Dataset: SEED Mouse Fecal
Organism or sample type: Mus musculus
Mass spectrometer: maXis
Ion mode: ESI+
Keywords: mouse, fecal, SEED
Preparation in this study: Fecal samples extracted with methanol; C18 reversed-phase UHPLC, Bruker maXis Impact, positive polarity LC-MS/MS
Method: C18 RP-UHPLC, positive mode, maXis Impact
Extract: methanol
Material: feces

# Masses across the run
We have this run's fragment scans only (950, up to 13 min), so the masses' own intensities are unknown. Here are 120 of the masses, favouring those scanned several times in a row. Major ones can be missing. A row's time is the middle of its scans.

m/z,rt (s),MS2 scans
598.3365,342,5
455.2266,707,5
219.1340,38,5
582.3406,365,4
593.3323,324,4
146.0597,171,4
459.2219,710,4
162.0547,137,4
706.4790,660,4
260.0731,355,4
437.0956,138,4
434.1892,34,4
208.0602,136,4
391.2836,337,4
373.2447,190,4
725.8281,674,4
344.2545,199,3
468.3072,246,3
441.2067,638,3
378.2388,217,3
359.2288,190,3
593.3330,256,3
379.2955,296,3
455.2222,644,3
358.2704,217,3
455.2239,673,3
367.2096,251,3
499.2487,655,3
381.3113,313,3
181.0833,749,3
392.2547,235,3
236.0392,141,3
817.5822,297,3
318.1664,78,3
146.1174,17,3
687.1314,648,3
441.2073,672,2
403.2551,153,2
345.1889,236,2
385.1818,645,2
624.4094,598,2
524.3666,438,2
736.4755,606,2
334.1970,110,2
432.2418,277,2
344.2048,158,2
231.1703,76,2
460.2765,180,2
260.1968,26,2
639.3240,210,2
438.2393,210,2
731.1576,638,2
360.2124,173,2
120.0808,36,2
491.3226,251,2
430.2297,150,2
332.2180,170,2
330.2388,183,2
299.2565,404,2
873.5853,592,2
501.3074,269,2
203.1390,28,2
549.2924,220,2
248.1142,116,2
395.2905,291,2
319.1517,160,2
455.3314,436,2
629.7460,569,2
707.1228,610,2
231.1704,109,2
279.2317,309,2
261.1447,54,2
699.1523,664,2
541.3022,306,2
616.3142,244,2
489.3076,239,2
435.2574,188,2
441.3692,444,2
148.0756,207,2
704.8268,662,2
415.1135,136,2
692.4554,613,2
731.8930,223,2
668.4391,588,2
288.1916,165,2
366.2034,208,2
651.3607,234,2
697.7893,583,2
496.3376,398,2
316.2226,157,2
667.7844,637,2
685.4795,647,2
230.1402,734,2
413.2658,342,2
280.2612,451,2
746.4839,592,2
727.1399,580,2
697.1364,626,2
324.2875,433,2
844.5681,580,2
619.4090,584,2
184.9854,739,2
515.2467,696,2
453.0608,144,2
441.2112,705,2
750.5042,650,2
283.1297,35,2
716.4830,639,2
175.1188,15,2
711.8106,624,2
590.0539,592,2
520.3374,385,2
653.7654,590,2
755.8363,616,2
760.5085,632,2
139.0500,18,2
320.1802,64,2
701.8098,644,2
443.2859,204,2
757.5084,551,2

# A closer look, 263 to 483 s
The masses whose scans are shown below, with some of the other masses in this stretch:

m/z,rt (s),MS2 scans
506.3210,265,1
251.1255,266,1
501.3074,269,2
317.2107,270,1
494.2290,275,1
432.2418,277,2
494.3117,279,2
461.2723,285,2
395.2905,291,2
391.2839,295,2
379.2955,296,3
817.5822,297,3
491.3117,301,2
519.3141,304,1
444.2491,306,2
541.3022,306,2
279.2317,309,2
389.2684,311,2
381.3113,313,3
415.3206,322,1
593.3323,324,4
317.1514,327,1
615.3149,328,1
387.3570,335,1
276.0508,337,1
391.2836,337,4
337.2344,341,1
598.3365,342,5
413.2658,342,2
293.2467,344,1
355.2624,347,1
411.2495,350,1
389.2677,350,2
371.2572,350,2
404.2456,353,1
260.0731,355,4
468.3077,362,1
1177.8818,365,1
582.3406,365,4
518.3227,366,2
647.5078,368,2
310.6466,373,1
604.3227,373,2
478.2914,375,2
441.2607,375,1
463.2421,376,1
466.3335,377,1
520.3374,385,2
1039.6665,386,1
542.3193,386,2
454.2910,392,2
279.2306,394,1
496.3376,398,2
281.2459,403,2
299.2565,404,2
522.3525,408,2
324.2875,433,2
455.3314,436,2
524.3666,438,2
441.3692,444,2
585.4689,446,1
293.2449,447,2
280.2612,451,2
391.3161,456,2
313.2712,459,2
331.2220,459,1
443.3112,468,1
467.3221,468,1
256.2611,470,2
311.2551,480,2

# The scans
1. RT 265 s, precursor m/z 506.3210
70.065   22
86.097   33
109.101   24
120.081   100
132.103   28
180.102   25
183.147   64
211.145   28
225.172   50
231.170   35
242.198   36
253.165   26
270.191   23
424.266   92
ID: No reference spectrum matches. No formula scored well. By mass alone: 120.081 C8H10N+, 109.101 C8H13+, 86.097 C5H12N+, 70.065 C4H8N+.

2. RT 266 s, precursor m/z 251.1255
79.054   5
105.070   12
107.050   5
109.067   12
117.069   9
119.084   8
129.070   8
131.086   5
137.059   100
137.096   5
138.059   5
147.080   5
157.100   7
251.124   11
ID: Ion formula probably C12H20NaO4+. Another ion of the same compound would help confirm this. Confidence 0.89.
Peak assignments:
251.124 C12H20NaO4+ (precursor)
147.080 C10H11O+
137.096 C9H13O+
137.059 C8H9O2+
131.086 C10H11+
129.070 C10H9+
107.050 C7H7O+
105.070 C8H9+
79.054 C6H7+

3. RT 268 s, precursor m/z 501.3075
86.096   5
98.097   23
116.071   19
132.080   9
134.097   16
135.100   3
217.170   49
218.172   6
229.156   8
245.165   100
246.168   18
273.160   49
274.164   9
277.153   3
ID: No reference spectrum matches. No formula scored well. By mass alone: 134.097 C9H12N+, 132.080 C9H10N+, 116.071 C5H10NO2+, 98.097 C6H12N+.

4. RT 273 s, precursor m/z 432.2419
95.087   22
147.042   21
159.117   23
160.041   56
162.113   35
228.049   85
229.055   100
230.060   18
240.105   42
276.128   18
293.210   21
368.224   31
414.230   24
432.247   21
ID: Ion formula probably C21H38NO6S+. A better scan would help confirm this. Confidence 0.72.
Peak assignments:
414.230 C21H36NO5S+ loss of H2O
368.224 C20H34NO3S+ loss of CH2O2 + H2O
293.210 C18H29O3+
276.128 C12H22NO4S+
240.105 C12H18NO2S+
162.113 C7H16NO3+
160.041 C6H10NO2S+
159.117 C12H15+
147.042 C9H7O2+

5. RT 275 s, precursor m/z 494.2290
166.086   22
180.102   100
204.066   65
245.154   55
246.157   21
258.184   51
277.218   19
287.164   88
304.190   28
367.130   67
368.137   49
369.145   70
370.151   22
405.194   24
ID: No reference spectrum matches. No formula scored well.

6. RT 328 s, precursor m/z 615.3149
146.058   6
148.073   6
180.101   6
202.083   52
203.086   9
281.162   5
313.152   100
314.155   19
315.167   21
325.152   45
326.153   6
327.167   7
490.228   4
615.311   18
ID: Tentatively Urobilinogen, CCC1=C(C)C(Cc2[nH]c(Cc3[nH]c(CC4NC(=O)C(C)=C4CC)c(C)c3CCC(=O)O)c(CCC(=O)O)c2C)NC1=O (C33H44N4O6, [M+Na]+). Confidence 0.56. Class: Tetrapyrroles and derivatives.
Peak assignments:
615.311 C33H44N4NaO6+ (precursor)
180.101 C10H14NO2+
Candidates for C33H44N4O6 [M+Na]+, with the chance of each:
Urobilinogen, CCC1=C(C)C(Cc2[nH]c(Cc3[nH]c(CC4NC(=O)C(C)=C4CC)c(C)c3CCC(=O)O)c(CCC(=O)O)c2C)NC1=O, p=56%
CCC1=C(C)C(Cc2[nH]c(Cc3[nH]c(CC4NC(=O)C(CC)=C4C)c(C)c3CCC(=O)O)c(CCC(=O)O)c2C)NC1=O, p=16%
something else, p=28%

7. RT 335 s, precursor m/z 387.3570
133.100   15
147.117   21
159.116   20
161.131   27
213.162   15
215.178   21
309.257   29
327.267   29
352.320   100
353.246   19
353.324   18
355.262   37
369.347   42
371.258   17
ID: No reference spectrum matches. No formula scored well. Losses from the precursor: H2O to 369.347, H2O + NH3 to 352.320. By mass alone: 147.117 C11H15+.

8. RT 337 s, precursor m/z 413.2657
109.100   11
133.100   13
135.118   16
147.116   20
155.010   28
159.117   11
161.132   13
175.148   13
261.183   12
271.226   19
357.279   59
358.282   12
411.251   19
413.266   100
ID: Ion formula probably C24H38NaO4+. Confidence 0.74.
Peak assignments:
413.266 C24H38NaO4+ (precursor)
271.226 C16H31O3+
175.148 C13H19+
161.132 C12H17+
159.117 C12H15+
147.116 C11H15+
135.118 C10H15+
109.100 C8H13+
Candidates for C24H38O4 [M+Na]+, with the chance of each:
CC(CCC(=O)O)C1CCC2C3CC(=O)C4CC(O)CCC4(C)C3CCC12C, p=10%
7alpha-hydroxy-3-oxo-5beta-cholan-24-oate, CC(CCC(=O)O)C1CCC2C3C(O)CC4CC(=O)CCC4(C)C3CCC12C, p=8%
Apocholic acid, CC(CCC(=O)O)C1CCC2=C3CCC4CC(O)CCC4(C)C3CC(O)C21C, p=8%
something else, p=74%

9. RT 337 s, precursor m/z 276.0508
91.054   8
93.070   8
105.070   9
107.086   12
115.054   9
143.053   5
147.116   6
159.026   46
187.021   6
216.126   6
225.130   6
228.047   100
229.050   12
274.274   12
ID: Ion formula probably C14H14NOS2+. Confidence 0.72.
Peak assignments:
228.047 C13H10NOS+ loss of CH4S
187.021 C11H7OS+ loss of C3H7NS
159.026 C10H7S+
115.054 C9H7+
107.086 C8H11+
105.070 C8H9+
93.070 C7H9+
91.054 C7H7+

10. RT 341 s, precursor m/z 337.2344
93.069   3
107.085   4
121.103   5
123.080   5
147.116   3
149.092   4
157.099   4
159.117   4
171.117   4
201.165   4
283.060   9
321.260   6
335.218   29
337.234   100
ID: Ion formula probably C20H33O4+. A better scan would help confirm this.

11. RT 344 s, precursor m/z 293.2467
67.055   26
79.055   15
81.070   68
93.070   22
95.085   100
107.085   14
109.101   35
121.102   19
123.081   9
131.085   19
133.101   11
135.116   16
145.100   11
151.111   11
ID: Tentatively the lipid FA 18:3 methyl ester (C19H32O2, [M+H]+). Confidence 0.82.
Peak assignments:
151.111 C10H15O+
145.100 C11H13+
135.116 C10H15+
133.101 C10H13+
131.085 C10H11+
123.081 C8H11O+
121.102 C9H13+
109.101 C8H13+
107.085 C8H11+
95.085 C7H11+
93.070 C7H9+
81.070 C6H9+
79.055 C6H7+
67.055 C5H7+

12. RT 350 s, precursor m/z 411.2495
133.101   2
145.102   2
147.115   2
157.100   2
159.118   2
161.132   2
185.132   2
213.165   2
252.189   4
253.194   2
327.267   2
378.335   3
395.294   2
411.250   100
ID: Ion C24H36NaO4+, likely [M+Na]+ of C24H36O4; structure open. Confidence 0.78.
Peak assignments:
411.250 C24H36NaO4+ (precursor)
213.165 C16H21+
185.132 C14H17+
161.132 C12H17+
159.118 C12H15+
157.100 C12H13+
145.102 C11H13+
133.101 C10H13+
Candidates for C24H36O4 [M+Na]+, with the chance of each:
9(11),(5beta)-Cholenic acid-3alpha-ol-12-one, CC(CCC(=O)O)C1CCC2C3CCC4CC(O)CCC4(C)C3=CC(=O)C12C, p=18%
CC(C=CC(=O)O)C1CCC2C3C(=O)CC4CC(O)CCC4(C)C3CCC12C, p=13%
something else, p=69%

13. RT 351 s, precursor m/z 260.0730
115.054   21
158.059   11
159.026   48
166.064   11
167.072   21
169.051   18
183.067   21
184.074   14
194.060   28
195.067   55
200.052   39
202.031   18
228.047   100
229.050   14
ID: Ion formula probably C14H14NO2S+. Confidence 0.89.
Peak assignments:
228.047 C13H10NOS+ loss of CH4O
202.031 C11H8NOS+ loss of C3H6O
200.052 C12H10NS+ loss of C2H4O2
194.060 C13H8NO+
166.064 C12H8N+ loss of C2H6O2S
159.026 C10H7S+
158.059 C10H8NO+
115.054 C9H7+

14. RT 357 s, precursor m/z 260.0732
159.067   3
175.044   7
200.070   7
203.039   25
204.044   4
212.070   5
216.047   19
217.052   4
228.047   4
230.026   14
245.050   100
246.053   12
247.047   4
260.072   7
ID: Ion C14H14NO2S+, likely [M+H]+ of C14H13NO2S; structure open. Confidence 0.88.
Peak assignments:
260.072 C14H14NO2S+ (precursor)
230.026 C12H8NO2S+ loss of C2H6
228.047 C13H10NOS+ loss of CH4O
216.047 C12H10NOS+ loss of C2H4O
212.070 C13H10NO2+ loss of CH4S
200.070 C12H10NO2+ loss of C2H4S

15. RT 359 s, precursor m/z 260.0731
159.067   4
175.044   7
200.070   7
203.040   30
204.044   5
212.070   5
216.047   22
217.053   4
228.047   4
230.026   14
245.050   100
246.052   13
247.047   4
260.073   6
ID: Ion C14H14NO2S+, likely [M+H]+ of C14H13NO2S; structure open. Confidence 0.88.
Peak assignments:
260.073 C14H14NO2S+ (precursor)
230.026 C12H8NO2S+ loss of C2H6
228.047 C13H10NOS+ loss of CH4O
216.047 C12H10NOS+ loss of C2H4O
212.070 C13H10NO2+ loss of CH4S
200.070 C12H10NO2+ loss of C2H4S

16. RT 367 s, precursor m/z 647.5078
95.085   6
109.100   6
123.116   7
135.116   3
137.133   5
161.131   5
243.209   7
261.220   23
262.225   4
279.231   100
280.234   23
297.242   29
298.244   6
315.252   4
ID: Ion formula probably C36H71O9+. Confidence 0.57.
Peak assignments:
315.252 C18H35O4+
297.242 C18H33O3+
279.231 C18H31O2+
261.220 C18H29O+
243.209 C18H27+
161.131 C12H17+
137.133 C10H17+
123.116 C9H15+
109.100 C8H13+
95.085 C7H11+

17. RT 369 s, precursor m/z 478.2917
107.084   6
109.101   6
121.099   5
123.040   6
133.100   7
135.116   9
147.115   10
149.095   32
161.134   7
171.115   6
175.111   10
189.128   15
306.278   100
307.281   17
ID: Ion C23H45NO7P+, likely [M+H]+ of C23H44NO7P; structure open. Confidence 0.84.
Peak assignments:
306.278 C20H36NO+
189.128 C13H17O+
175.111 C12H15O+
171.115 C13H15+
161.134 C12H17+
149.095 C10H13O+
147.115 C11H15+
135.116 C10H15+
133.100 C10H13+
121.099 C9H13+
109.101 C8H13+
107.084 C8H11+
Candidates for C23H44NO7P [M+H]+, with the chance of each:
GP-NAE 18:2, CCCCCC=CCC=CCCCCCCCC(=O)NCCOP(=O)(O)OCC(O)CO, p=55%
CCCCCC=CCC=CCCCCCCCC(=O)C(CN)OP(=O)(O)OCC(O)CO, p=4%
something else, p=41%

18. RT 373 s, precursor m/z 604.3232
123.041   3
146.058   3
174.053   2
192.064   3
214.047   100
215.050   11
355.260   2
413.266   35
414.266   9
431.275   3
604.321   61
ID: Ion formula probably C34H47NNaO7+. Confidence 0.64.
Peak assignments:
604.321 C34H47NNaO7+ (precursor)
214.047 C10H9NNaO3+
Candidates for C34H47NO7 [M+Na]+, with the chance of each:
CC(CCC(=O)O)C1CCC2C3C(O)CC4CC(OC(=O)CC5C(=O)Nc6ccccc65)CCC4(C)C3CC(O)C12C (in silico), p=23%
something else, p=77%

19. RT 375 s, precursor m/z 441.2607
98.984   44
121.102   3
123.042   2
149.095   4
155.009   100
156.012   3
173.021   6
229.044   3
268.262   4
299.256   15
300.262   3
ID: Tentatively the lipid LPG O-14:1 (C20H41O8P, [M+H]+). Confidence 0.54.
Peak assignments:
299.256 C18H35O3+
173.021 C3H10O6P+
155.009 C3H8O5P+
98.984 H4O4P+

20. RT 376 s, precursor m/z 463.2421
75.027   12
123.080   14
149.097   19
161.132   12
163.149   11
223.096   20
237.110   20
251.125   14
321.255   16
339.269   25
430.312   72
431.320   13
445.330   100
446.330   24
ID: Comes out with scan 19, and the two masses fit one molecule, C20H41O8P, as [M+H]+ there and [M+Na]+ here. The ion is then C20H41NaO8P+.

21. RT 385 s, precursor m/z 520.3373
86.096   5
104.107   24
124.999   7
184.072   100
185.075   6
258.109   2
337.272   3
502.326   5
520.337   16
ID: Level 3: LPC 18:2 | C26H50NO7P | [M+H]+. Double-bond position and branching are not determined.
Peak assignments:
520.337 C26H51NO7P+ (precursor)
502.326 C26H49NO6P+ loss of H2O
184.072 C5H15NO4P+
124.999 C2H6O4P+
104.107 C5H14NO+
86.096 C5H12N+

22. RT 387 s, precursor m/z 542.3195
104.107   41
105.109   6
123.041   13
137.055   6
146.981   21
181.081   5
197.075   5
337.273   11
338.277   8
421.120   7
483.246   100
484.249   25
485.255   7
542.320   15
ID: Appears at about the same time as scan 21, and together they fit one molecule, C26H50NO7P, as [M+H]+ there and [M+Na]+ here. So this ion is probably C26H50NNaO7P+.
Peak assignments:
542.320 C26H50NNaO7P+ (precursor)
483.246 C23H41NaO7P+ loss of C3H9N
146.981 C2H5NaO4P+
123.041 C5H8NaO2+
104.107 C5H14NO+

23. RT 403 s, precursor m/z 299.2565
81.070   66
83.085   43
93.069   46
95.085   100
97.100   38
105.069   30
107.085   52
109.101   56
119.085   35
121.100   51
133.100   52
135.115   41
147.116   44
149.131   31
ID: Tentatively the lipid FA 16:1;O ethyl ester (C18H34O3, [M+H]+). Confidence 0.57.
Peak assignments:
149.131 C11H17+
147.116 C11H15+
135.115 C10H15+
133.100 C10H13+
121.100 C9H13+
119.085 C9H11+
109.101 C8H13+
107.085 C8H11+
105.069 C8H9+
97.100 C7H13+
95.085 C7H11+
93.069 C7H9+
83.085 C6H11+
81.070 C6H9+

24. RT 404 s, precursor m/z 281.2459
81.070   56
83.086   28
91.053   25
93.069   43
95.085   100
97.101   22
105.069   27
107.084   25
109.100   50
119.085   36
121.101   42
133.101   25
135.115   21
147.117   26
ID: Comes out with scan 23, and together they fit one molecule, C18H34O3, as [M+H]+ there and [M+H-H2O]+ here. Tentatively the lipid FA 18:1;O (C18H34O3, [M+H-H2O]+). Confidence 0.56.
Peak assignments:
147.117 C11H15+
135.115 C10H15+
133.101 C10H13+
121.101 C9H13+
119.085 C9H11+
109.100 C8H13+
107.084 C8H11+
105.069 C8H9+
97.101 C7H13+
95.085 C7H11+
93.069 C7H9+
91.053 C7H7+
83.086 C6H11+
81.070 C6H9+

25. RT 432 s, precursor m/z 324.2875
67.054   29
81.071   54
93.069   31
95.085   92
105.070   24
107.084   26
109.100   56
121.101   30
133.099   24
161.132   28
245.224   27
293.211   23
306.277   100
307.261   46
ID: Ion C20H38NO2+, likely [M+H]+ of C20H37NO2; structure open. Confidence 0.97.
Peak assignments:
307.261 C20H35O2+ loss of NH3
306.277 C20H36NO+ loss of H2O
245.224 C18H29+
161.132 C12H17+
121.101 C9H13+
109.100 C8H13+
107.084 C8H11+
105.070 C8H9+
95.085 C7H11+
93.069 C7H9+
81.071 C6H9+
67.054 C5H7+

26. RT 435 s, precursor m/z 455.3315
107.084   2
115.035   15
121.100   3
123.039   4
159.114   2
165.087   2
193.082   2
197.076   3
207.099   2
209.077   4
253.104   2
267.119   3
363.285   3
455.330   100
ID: Ion formula probably C24H48NaO6+. A better scan would help confirm this. Confidence 0.78.
Peak assignments:
455.330 C24H48NaO6+ (precursor)
197.076 C8H14NaO4+
165.087 C8H14NaO2+
115.035 C3H8NaO3+

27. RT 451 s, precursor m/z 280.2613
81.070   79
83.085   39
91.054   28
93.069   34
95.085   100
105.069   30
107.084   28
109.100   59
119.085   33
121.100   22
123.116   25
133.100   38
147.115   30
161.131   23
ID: Tentatively the lipid FA 18:2 amide (C18H33NO, [M+H]+). Confidence 0.66.
Peak assignments:
147.115 C11H15+
133.100 C10H13+
123.116 C9H15+
121.100 C9H13+
119.085 C9H11+
109.100 C8H13+
107.084 C8H11+
105.069 C8H9+
95.085 C7H11+
93.069 C7H9+
91.054 C7H7+
83.085 C6H11+
81.070 C6H9+

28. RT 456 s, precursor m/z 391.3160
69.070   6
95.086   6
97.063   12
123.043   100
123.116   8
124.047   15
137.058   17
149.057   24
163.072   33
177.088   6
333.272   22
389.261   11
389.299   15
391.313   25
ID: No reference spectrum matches. No formula scored well. By mass alone: 95.086 C7H11+, 69.070 C5H9+.

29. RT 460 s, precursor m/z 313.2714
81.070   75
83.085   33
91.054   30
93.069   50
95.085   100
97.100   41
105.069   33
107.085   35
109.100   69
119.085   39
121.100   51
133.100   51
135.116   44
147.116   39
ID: Ion C19H37O3+, likely [M+H]+ of C19H36O3; structure open. Confidence 0.79.
Peak assignments:
147.116 C11H15+
135.116 C10H15+
133.100 C10H13+
121.100 C9H13+
119.085 C9H11+
109.100 C8H13+
107.085 C8H11+
105.069 C8H9+
97.100 C7H13+
95.085 C7H11+
93.069 C7H9+
91.054 C7H7+
83.085 C6H11+
81.070 C6H9+

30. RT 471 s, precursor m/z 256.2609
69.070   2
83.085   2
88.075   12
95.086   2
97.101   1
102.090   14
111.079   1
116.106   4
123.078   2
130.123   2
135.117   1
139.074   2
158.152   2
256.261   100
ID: Likely amylamine-C11:0, CCCCCCCCCCC(=O)NCCCCC or a close isomer (C16H33NO, [M+H]+). Confidence 0.71.
Peak assignments:
256.261 C16H34NO+ (precursor)
135.117 C10H15+
130.123 C7H16NO+
116.106 C6H14NO+
111.079 C7H11O+
102.090 C5H12NO+
97.101 C7H13+
95.086 C7H11+
88.075 C4H10NO+
83.085 C6H11+
69.070 C5H9+

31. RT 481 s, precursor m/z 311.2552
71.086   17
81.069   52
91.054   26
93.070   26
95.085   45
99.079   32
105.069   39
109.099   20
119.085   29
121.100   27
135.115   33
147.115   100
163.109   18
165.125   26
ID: The ion is C19H35O3+. Confidence 1.00.
Peak assignments:
135.115 C10H15+
121.100 C9H13+
119.085 C9H11+
105.069 C8H9+
99.079 C6H11O+
95.085 C7H11+
93.070 C7H9+
91.054 C7H7+
81.069 C6H9+
71.086 C5H11+

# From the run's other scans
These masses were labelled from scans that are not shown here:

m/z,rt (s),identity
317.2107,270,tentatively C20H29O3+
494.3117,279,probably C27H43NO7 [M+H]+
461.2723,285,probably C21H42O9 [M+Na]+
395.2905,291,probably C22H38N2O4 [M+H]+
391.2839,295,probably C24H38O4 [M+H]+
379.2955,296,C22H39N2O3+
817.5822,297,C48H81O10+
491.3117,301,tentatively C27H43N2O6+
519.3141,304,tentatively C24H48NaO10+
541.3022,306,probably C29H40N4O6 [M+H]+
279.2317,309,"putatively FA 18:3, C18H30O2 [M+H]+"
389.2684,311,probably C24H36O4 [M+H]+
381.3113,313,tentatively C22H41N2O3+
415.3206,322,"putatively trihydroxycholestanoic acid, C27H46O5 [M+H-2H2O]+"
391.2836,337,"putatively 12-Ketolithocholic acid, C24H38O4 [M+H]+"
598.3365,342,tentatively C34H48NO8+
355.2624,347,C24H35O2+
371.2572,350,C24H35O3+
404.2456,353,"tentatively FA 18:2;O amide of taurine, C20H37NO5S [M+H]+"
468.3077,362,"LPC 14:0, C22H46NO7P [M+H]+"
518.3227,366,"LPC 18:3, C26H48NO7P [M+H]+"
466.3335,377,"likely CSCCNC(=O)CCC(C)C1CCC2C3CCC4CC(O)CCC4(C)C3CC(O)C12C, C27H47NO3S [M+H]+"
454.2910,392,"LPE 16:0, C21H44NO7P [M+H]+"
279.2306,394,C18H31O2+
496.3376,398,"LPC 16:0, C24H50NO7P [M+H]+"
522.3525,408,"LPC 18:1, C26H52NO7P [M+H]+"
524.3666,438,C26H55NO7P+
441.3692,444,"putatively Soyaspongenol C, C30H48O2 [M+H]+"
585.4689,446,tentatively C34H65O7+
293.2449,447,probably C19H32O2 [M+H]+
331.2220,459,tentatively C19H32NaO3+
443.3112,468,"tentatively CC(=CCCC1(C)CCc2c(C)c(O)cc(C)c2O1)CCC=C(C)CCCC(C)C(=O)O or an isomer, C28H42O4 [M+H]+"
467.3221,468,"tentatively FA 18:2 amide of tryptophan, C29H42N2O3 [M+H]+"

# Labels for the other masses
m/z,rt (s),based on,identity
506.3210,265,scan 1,unassigned
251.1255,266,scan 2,tentatively C12H20NaO4+
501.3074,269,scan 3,unassigned
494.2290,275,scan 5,unassigned
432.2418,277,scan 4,tentatively C21H38NO6S+
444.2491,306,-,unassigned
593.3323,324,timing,probably [M+H]+ of the molecule that gives 615.3149 (tentatively Urobilinogen)
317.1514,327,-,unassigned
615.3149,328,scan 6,"tentatively Urobilinogen, C33H44N4O6 [M+Na]+"
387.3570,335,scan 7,unassigned
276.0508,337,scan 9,tentatively C14H14NOS2+
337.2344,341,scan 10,tentatively C20H33O4+
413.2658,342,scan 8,tentatively C24H38NaO4+
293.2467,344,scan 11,"tentatively FA 18:3 methyl ester, C19H32O2 [M+H]+"
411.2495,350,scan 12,probably C24H36O4 [M+Na]+
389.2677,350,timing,probably [M+H]+ of the molecule that gives 411.2495 (C24H36O4)
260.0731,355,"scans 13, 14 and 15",probably C14H13NO2S [M+H]+
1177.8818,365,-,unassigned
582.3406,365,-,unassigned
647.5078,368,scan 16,tentatively C36H71O9+
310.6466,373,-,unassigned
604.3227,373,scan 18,tentatively C34H47NNaO7+
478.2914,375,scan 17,probably C23H44NO7P [M+H]+
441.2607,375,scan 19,"tentatively LPG O-14:1, C20H41O8P [M+H]+"
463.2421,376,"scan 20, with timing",probably [M+Na]+ of the molecule that gives 441.2607 (tentatively LPG O-14:1)
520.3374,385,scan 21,"LPC 18:2, C26H50NO7P [M+H]+"
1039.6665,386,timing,probably [2M+H]+ of the molecule that gives 520.3374 (LPC 18:2)
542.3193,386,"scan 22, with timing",probably [M+Na]+ of the molecule that gives 520.3374 (LPC 18:2)
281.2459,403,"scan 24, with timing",probably [M+H-H2O]+ of the molecule that gives 299.2565 (tentatively FA 16:1;O ethyl ester)
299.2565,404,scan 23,"tentatively FA 16:1;O ethyl ester, C18H34O3 [M+H]+"
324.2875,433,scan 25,probably C20H37NO2 [M+H]+
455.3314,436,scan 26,tentatively C24H48NaO6+
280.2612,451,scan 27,"tentatively FA 18:2 amide, C18H33NO [M+H]+"
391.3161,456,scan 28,unassigned
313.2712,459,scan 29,probably C19H36O3 [M+H]+
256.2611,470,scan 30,"likely amylamine-C11:0 or an isomer, C16H33NO [M+H]+"
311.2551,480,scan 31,C19H35O3+

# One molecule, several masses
- At 328 s, 2 masses probably come from one molecule, tentatively Urobilinogen (C33H44N4O6): 615.3149 [M+Na]+ and 593.3323 [M+H]+.
- At 350 s, 2 masses probably come from one molecule, C24H36O4: 411.2495 [M+Na]+ and 389.2677 [M+H]+.
- At 375 s, 2 masses probably come from one molecule, tentatively LPG O-14:1 (C20H41O8P): 441.2607 [M+H]+ and 463.2421 [M+Na]+.
- At 385 s, 3 masses probably come from one molecule, LPC 18:2 (C26H50NO7P): 520.3374 [M+H]+, 542.3193 [M+Na]+ and 1039.6665 [2M+H]+.
- At 404 s, 2 masses probably come from one molecule, tentatively FA 16:1;O ethyl ester (C18H34O3): 299.2565 [M+H]+ and 281.2459 [M+H-H2O]+.